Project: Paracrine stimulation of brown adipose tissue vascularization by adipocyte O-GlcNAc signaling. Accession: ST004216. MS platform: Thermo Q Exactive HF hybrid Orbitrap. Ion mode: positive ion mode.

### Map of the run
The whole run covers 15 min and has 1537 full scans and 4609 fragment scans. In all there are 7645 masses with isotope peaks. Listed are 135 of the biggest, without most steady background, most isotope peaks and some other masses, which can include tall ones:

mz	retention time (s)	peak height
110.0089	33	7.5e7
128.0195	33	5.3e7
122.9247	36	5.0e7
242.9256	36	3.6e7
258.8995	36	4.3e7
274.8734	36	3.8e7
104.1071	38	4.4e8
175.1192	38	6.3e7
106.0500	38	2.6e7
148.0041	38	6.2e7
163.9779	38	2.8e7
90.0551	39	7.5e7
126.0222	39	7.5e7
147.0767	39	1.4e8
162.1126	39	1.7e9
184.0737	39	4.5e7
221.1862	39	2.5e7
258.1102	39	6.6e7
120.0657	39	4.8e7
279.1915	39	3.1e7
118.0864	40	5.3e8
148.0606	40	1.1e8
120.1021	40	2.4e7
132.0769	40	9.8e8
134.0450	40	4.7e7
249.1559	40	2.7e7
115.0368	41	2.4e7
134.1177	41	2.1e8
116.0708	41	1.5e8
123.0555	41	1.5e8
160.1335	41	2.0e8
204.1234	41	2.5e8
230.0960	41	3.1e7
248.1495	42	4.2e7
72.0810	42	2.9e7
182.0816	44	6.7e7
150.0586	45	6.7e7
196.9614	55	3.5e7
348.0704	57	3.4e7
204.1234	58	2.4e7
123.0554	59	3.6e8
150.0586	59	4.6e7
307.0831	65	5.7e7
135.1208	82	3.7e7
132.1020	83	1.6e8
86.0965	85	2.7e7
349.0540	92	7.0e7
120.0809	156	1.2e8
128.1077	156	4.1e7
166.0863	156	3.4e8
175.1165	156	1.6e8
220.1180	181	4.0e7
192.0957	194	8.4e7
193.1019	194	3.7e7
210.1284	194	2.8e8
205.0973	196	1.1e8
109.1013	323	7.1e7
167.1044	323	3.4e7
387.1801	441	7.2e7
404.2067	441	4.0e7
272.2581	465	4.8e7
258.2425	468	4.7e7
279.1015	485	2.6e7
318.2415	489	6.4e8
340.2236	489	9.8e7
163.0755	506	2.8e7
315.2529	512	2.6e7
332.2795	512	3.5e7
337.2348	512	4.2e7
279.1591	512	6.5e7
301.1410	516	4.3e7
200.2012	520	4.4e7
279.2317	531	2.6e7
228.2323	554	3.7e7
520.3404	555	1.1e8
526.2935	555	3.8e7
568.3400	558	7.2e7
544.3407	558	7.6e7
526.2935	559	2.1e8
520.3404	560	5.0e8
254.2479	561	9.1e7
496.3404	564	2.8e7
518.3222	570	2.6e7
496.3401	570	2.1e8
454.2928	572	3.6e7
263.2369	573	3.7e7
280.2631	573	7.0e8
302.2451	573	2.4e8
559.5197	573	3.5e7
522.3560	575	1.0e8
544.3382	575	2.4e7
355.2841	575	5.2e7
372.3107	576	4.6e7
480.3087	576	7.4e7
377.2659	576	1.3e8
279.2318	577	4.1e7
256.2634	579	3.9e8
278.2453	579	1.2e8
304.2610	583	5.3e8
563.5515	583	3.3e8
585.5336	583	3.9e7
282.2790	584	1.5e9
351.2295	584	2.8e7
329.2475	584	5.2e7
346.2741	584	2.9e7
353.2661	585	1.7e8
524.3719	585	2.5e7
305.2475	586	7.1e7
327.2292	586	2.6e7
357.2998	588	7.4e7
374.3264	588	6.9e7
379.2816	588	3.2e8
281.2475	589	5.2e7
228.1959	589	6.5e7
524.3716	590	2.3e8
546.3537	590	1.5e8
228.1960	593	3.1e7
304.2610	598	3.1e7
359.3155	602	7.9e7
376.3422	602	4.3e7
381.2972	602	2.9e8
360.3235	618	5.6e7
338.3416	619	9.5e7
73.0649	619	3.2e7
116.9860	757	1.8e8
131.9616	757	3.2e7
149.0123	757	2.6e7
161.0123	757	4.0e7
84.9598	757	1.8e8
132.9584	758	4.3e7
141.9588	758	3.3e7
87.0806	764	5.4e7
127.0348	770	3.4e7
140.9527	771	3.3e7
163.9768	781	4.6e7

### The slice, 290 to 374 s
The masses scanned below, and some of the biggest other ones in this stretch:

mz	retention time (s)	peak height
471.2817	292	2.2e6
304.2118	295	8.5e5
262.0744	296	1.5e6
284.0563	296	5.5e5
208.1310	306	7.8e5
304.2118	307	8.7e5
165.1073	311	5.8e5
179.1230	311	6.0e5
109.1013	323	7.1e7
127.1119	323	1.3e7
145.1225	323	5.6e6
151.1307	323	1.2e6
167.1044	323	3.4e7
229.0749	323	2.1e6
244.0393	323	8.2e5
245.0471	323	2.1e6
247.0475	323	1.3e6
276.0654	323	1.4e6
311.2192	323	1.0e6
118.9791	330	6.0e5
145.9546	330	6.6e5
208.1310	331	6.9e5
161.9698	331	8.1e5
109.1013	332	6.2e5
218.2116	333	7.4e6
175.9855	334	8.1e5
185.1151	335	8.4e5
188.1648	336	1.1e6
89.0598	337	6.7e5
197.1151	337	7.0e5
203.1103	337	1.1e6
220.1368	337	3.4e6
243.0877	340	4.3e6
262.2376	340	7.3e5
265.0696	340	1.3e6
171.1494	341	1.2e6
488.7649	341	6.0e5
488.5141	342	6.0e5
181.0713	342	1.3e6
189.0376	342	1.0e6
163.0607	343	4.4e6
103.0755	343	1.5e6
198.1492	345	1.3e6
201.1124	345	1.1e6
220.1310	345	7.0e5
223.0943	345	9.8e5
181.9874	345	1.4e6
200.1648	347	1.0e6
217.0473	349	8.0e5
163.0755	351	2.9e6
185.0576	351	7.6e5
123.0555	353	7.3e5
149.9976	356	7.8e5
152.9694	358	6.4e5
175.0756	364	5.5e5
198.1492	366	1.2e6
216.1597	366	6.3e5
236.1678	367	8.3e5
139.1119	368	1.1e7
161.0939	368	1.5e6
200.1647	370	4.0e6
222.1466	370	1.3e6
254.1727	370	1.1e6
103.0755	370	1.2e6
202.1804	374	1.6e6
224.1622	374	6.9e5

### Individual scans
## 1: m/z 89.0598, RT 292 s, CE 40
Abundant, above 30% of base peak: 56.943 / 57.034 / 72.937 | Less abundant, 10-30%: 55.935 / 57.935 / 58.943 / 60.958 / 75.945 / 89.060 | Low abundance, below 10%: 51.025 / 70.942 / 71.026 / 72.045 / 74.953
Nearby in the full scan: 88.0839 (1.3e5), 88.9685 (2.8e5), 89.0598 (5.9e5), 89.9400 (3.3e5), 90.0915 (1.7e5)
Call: Reads as inorganic or metal-containing ion. Estimated probability 0.80.

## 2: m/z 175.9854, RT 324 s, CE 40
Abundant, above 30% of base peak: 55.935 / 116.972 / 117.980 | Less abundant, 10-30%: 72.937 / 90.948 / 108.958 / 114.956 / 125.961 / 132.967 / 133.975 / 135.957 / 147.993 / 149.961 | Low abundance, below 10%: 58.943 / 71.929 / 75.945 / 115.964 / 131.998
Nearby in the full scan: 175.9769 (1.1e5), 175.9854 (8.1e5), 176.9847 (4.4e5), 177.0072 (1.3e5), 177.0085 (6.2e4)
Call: Reads as inorganic or metal-containing ion. Estimated probability 0.80.

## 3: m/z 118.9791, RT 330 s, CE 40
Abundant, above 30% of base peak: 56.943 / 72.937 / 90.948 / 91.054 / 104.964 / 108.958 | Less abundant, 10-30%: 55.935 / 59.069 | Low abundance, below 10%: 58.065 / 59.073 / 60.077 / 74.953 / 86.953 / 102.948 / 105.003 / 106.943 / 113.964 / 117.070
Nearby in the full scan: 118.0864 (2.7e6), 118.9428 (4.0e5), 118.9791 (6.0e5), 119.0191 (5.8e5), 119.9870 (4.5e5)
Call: Reads as inorganic or metal-containing ion. Estimated probability 0.80. The spectrum may be mixed.

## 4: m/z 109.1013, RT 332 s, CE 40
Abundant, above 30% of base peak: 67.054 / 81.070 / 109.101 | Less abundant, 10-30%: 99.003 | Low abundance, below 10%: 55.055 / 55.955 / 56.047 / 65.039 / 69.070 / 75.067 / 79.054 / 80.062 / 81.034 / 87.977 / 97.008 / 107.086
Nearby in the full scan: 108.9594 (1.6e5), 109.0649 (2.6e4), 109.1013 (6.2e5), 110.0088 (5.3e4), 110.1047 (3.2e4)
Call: Assigned product ions: 81.070 C6H9+, 67.054 C5H7+. The ion is C8H13+. Estimated probability 1.00.

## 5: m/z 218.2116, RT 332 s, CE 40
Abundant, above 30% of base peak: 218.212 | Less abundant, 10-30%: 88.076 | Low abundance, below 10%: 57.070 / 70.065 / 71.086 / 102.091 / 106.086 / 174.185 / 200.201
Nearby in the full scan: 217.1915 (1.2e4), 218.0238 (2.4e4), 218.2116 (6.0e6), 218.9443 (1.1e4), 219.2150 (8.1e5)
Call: Mass differences fit H2O to 200.201. Fragments: 200.201 C12H26NO+, 88.076 C4H10NO+. [M+H]+ of C12H27NO2; best candidate, uncertain: 2-[2-hydroxyethyl(octyl)amino]ethanol, CCCCCCCCN(CCO)CCO. Estimated probability 0.60. Class: Organonitrogen compounds.
Candidates, with the chance of each: 2-[2-hydroxyethyl(octyl)amino]ethanol, CCCCCCCCN(CCO)CCO as [M+H]+ (0.60); Dodecanoic acid, CCCCCCCCCCCC(=O)O as [M+NH4]+ (0.07); none of these (0.33)

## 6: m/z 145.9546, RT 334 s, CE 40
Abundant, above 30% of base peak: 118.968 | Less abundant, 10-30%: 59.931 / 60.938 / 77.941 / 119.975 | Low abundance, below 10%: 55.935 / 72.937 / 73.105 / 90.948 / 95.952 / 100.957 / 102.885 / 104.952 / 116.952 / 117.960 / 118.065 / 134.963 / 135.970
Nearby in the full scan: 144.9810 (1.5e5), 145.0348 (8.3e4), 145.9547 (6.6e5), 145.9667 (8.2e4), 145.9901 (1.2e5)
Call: Reads as inorganic or metal-containing ion. Estimated probability 0.80.

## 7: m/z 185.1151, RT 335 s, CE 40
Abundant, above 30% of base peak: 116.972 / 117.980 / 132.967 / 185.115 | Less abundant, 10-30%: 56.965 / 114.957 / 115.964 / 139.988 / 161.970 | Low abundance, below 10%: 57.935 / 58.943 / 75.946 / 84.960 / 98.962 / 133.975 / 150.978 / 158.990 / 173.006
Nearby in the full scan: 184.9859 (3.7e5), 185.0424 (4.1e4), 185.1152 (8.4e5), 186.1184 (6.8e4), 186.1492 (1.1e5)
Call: Reads as inorganic or metal-containing ion. Estimated probability 0.80.

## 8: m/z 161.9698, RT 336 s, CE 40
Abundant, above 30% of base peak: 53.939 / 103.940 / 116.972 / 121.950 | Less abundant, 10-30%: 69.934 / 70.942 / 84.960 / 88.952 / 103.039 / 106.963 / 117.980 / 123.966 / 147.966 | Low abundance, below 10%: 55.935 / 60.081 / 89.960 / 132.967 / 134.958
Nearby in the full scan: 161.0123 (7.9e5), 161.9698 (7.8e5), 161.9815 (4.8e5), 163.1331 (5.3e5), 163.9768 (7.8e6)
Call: Reads as inorganic or metal-containing ion. Estimated probability 0.80. The spectrum may be mixed.

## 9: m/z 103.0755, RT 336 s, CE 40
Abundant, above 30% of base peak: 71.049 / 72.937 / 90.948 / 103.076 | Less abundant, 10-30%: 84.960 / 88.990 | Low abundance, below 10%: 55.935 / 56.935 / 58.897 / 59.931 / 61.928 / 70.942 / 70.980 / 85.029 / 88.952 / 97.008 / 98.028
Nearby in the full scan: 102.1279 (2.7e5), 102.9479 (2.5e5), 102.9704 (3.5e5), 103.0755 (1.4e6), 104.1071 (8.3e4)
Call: Mass differences fit CH4O to 71.049. Ion C5H11O2+, likely [M+H]+ of C5H10O2; structure open. Much of the strong signal is not assigned to this ion.

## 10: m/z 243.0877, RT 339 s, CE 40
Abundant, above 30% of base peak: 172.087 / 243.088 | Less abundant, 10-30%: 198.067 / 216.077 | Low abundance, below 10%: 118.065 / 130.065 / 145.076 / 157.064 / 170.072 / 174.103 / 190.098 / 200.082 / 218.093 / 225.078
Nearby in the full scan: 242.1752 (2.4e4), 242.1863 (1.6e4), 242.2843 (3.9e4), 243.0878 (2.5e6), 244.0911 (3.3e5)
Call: Assigned product ions: 216.077 C11H10N3O2+, 198.067 C11H8N3O+, 172.087 C10H10N3+, 170.072 C10H8N3+. [M+H]+ of lumichrome (C12H10N4O2); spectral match. n1c2cc(C)c(C)cc2nc2nc(O)nc(O)c12 No standard was run, so an isomer is possible. (Organoheterocyclic compounds / Pteridines and derivatives)

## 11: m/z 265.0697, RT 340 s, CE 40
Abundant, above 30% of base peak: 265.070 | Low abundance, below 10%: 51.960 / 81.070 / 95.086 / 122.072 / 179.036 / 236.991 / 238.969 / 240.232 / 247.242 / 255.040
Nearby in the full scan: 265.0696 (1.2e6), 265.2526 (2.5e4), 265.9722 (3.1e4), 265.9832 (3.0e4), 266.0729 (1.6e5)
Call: Elutes with scan 10, and the two masses fit one molecule, C12H10N4O2, as [M+H]+ there and [M+Na]+ here. So this ion is probably C12H10N4NaO2+.

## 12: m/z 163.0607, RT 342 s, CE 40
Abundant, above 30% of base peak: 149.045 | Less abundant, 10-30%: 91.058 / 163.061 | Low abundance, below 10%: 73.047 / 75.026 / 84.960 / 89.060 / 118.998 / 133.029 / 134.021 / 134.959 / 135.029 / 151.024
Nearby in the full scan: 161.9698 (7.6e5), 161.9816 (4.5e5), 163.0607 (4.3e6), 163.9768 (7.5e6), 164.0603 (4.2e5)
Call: Reads as siloxane background ion. Estimated probability 0.95.

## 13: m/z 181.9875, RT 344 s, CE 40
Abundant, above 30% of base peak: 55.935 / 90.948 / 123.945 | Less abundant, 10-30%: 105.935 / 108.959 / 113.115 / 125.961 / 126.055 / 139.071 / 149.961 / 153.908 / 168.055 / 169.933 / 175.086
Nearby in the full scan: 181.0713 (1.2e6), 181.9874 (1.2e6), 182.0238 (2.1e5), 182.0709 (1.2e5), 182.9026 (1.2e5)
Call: Reads as inorganic or metal-containing ion. Estimated probability 0.80.

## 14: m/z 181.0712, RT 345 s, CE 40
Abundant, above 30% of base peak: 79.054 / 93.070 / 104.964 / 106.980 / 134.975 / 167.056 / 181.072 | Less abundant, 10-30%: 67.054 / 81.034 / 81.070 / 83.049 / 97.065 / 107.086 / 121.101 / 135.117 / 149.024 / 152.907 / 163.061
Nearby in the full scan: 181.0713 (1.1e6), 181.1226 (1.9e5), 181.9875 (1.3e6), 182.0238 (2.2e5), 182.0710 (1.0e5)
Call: Mass differences fit H2O to 163.061. Ion formula probably C6H13O6+. This spectrum alone may not be enough to confirm it.

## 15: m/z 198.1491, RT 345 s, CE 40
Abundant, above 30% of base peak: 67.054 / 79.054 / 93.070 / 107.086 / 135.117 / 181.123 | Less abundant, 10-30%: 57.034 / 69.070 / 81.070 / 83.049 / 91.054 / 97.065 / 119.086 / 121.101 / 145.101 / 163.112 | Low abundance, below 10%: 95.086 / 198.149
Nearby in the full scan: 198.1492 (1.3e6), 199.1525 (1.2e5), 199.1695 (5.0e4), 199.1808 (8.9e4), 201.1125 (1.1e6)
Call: Mass differences fit NH3 to 181.123, H2O + NH3 to 163.112, C3H9NO2 to 107.086. Ion formula probably C11H20NO2+. This spectrum alone may not be enough to confirm it. Estimated probability 0.84.

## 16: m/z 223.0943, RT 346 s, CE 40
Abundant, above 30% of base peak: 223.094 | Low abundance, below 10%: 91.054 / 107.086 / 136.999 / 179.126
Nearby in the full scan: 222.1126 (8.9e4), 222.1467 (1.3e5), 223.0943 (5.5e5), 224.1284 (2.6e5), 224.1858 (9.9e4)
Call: Fragment formulas: 107.086 C8H11+, 91.054 C7H7+. Ion formula probably C10H16NaO4+.

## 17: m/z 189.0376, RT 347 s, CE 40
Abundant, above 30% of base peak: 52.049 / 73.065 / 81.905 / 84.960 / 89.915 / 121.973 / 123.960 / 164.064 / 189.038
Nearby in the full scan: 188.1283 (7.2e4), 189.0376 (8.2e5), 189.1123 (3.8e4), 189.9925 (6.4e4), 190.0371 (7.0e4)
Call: Reads as inorganic or metal-containing ion. Estimated probability 0.65.

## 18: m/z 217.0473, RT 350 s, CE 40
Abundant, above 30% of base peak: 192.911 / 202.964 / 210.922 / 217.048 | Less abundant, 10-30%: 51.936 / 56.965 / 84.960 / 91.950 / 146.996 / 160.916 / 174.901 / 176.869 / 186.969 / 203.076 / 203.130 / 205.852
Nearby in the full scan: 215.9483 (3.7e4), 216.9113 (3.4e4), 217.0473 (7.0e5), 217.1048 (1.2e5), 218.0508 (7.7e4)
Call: Reads as inorganic or metal-containing ion. Estimated probability 0.80.

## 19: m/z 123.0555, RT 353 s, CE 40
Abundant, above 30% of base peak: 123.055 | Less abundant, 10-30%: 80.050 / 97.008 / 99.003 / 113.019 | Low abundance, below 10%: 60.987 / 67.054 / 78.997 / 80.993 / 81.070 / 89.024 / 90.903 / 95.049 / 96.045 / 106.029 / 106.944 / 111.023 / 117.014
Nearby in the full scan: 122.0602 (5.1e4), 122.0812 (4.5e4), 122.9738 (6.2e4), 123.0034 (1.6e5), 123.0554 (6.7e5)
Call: Mass differences fit HCN to 96.045, HNCO to 80.050. Peaks explained: 106.029 C6H4NO+, 96.045 C5H6NO+, 80.050 C5H6N+, 67.054 C5H7+. [M+H]+ of C6H6N2O, probably Nicotinamide, NC(=O)c1cccnc1.

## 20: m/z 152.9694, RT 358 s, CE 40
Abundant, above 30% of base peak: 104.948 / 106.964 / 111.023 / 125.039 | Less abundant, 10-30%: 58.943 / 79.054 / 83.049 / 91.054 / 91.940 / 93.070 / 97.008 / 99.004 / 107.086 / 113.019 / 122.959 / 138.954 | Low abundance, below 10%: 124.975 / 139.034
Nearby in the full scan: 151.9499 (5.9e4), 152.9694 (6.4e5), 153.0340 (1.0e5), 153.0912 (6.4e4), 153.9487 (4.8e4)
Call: Mass differences fit CH2O to 122.959, CH2O2 to 106.964.

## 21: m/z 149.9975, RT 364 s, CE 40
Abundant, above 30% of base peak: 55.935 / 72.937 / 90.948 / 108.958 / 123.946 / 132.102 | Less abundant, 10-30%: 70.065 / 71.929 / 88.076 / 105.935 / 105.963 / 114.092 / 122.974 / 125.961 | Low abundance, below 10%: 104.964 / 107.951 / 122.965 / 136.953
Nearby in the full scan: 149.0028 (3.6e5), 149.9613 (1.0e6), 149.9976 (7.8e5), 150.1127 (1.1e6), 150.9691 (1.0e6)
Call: Reads as inorganic or metal-containing ion. Estimated probability 0.80. The spectrum may be mixed.

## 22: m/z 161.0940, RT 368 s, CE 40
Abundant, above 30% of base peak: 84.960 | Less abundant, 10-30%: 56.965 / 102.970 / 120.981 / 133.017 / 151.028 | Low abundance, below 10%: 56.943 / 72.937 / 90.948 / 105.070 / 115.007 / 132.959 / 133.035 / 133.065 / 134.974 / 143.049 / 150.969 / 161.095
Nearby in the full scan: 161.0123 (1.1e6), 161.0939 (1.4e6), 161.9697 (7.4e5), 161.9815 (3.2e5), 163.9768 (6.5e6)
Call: The ion is C9H14NaO+. Another ion of the same compound would help confirm this. Much of the strong signal is not assigned to this ion. The spectrum may be mixed.

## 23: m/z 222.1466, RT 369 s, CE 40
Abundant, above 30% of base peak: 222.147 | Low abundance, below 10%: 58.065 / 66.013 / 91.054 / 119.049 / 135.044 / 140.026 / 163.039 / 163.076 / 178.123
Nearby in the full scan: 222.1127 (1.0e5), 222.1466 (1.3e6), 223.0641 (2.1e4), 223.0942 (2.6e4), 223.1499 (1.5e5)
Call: Assigned product ions: 91.054 C7H7+, 58.065 C3H8N+. Ion formula probably C11H21NNaO2+.

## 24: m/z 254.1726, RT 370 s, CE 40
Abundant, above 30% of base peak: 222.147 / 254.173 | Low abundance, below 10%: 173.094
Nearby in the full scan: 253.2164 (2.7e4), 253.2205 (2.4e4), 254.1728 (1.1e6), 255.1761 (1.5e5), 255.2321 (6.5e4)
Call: Mass differences fit CH4O to 222.147. Ion formula probably C12H25NNaO3+. Estimated probability 0.53.

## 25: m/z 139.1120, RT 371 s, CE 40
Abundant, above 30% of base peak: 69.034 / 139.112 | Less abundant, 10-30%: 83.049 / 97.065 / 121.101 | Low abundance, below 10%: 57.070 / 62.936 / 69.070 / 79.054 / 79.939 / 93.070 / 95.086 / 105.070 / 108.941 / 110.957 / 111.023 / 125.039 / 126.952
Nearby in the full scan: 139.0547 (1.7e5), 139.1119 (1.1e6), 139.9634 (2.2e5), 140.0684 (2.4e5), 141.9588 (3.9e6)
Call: Fragment formulas: 97.065 C6H9O+, 69.034 C4H5O+. Level 2: Isophorone | C9H14O | [M+H]+ | CC1=CC(=O)CC(C)(C)C1. Compound class: Organic oxygen compounds / Organooxygen compounds.

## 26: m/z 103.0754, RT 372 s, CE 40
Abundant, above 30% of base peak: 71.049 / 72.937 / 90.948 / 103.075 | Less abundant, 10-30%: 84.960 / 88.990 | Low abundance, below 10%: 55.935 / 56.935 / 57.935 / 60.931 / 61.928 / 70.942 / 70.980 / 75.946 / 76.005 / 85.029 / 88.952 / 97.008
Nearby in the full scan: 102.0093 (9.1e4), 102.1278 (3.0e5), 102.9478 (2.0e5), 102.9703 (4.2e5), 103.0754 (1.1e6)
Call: Mass differences fit CH4O to 71.049. Ion C5H11O2+, likely [M+H]+ of C5H10O2; structure open. Much of the strong signal is not assigned to this ion.

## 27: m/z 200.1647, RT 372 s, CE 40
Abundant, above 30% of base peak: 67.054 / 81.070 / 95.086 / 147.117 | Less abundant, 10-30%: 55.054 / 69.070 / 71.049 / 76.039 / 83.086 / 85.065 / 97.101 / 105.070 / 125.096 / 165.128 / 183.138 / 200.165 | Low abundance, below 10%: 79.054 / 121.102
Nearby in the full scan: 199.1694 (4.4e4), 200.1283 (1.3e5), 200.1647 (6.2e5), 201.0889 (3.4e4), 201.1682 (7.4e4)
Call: Assigned product ions: 95.086 C7H11+, 81.070 C6H9+, 67.054 C5H7+. The ion is C11H22NO2+. Estimated probability 0.98.

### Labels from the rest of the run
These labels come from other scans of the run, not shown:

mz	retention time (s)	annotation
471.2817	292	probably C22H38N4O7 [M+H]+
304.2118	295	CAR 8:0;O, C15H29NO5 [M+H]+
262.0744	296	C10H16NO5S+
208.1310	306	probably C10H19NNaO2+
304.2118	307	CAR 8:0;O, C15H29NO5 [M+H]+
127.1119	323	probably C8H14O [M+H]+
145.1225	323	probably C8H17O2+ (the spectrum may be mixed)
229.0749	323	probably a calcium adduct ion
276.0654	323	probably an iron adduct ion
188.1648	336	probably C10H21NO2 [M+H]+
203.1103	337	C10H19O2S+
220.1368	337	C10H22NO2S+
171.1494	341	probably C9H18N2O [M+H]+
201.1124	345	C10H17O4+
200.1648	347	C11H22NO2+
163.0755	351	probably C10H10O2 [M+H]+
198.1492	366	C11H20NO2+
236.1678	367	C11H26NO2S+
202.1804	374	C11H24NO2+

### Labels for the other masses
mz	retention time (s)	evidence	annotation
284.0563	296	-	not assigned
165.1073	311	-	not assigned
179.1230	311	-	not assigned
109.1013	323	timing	probably [M+H-2H2O]+ of the molecule that gives 145.1225 (C8H16O2)
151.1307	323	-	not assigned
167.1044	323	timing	probably [M+Na]+ of the molecule that gives 145.1225 (C8H16O2)
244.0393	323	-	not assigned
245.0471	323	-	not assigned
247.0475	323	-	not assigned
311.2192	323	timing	probably [2M+Na]+ of the molecule that gives 145.1225 (C8H16O2)
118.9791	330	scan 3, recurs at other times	probably an inorganic or metal-containing ion (perhaps background, or a peak's tail)
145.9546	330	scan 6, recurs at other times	probably an inorganic or metal-containing ion (perhaps background, or a peak's tail)
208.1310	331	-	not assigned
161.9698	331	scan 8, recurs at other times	probably an inorganic or metal-containing ion (perhaps background, or a peak's tail)
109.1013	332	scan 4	C8H13+
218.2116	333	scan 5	tentatively 2-[2-hydroxyethyl(octyl)amino]ethanol, C12H27NO2 [M+H]+, usually a lab contaminant
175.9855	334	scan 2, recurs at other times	probably an inorganic or metal-containing ion (perhaps background, or a peak's tail)
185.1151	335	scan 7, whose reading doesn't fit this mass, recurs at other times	not assigned (perhaps background, or a peak's tail)
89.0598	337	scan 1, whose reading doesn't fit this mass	not assigned
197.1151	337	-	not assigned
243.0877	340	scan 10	putatively lumichrome, C12H10N4O2 [M+H]+
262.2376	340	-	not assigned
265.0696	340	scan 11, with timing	probably [M+Na]+ of the molecule that gives 243.0877 (putatively lumichrome)
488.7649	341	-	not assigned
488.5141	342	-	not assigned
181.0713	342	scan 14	tentatively C6H13O6+
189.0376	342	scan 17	probably an inorganic or metal-containing ion
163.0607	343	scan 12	probably a siloxane background ion
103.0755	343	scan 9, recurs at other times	probably C5H10O2 [M+H]+ (the spectrum may be mixed) (perhaps background, or a peak's tail)
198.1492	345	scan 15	tentatively C11H20NO2+
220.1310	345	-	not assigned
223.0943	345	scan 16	tentatively C10H16NaO4+
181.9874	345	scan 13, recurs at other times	probably an inorganic or metal-containing ion (perhaps background, or a peak's tail)
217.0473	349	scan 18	probably an inorganic or metal-containing ion
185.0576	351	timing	probably [M+Na]+ of the molecule that gives 163.0755 (C10H10O2)
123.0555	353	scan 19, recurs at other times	likely Nicotinamide, C6H6N2O [M+H]+ (perhaps background, or a peak's tail)
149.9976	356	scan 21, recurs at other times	probably an inorganic or metal-containing ion (perhaps background, or a peak's tail)
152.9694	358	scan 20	not assigned
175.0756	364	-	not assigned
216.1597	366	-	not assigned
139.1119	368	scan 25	putatively Isophorone, C9H14O [M+H]+
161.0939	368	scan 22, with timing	probably [M+Na]+ of the molecule that gives 139.1119 (putatively Isophorone)
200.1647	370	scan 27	C11H22NO2+
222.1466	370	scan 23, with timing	C11H21NNaO2+, probably an in-source fragment of the molecule that gives 254.1727 (tentatively C12H25NNaO3+)
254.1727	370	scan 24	tentatively C12H25NNaO3+
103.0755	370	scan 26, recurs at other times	probably C5H10O2 [M+H]+ (the spectrum may be mixed) (perhaps background, or a peak's tail)
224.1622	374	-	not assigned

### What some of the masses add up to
- At 323 s, 4 masses probably come from one molecule, C8H16O2: 145.1225 [M+H]+, 167.1044 [M+Na]+, 109.1013 [M+H-2H2O]+ and 311.2192 [2M+Na]+.
- At 340 s, 2 masses probably come from one molecule, putatively lumichrome (C12H10N4O2): 243.0877 [M+H]+ and 265.0696 [M+Na]+.
- At 351 s, 2 masses probably come from one molecule, C10H10O2: 163.0755 [M+H]+ and 185.0576 [M+Na]+.
- At 368 s, 2 masses probably come from one molecule, putatively Isophorone (C9H14O): 139.1119 [M+H]+ and 161.0939 [M+Na]+.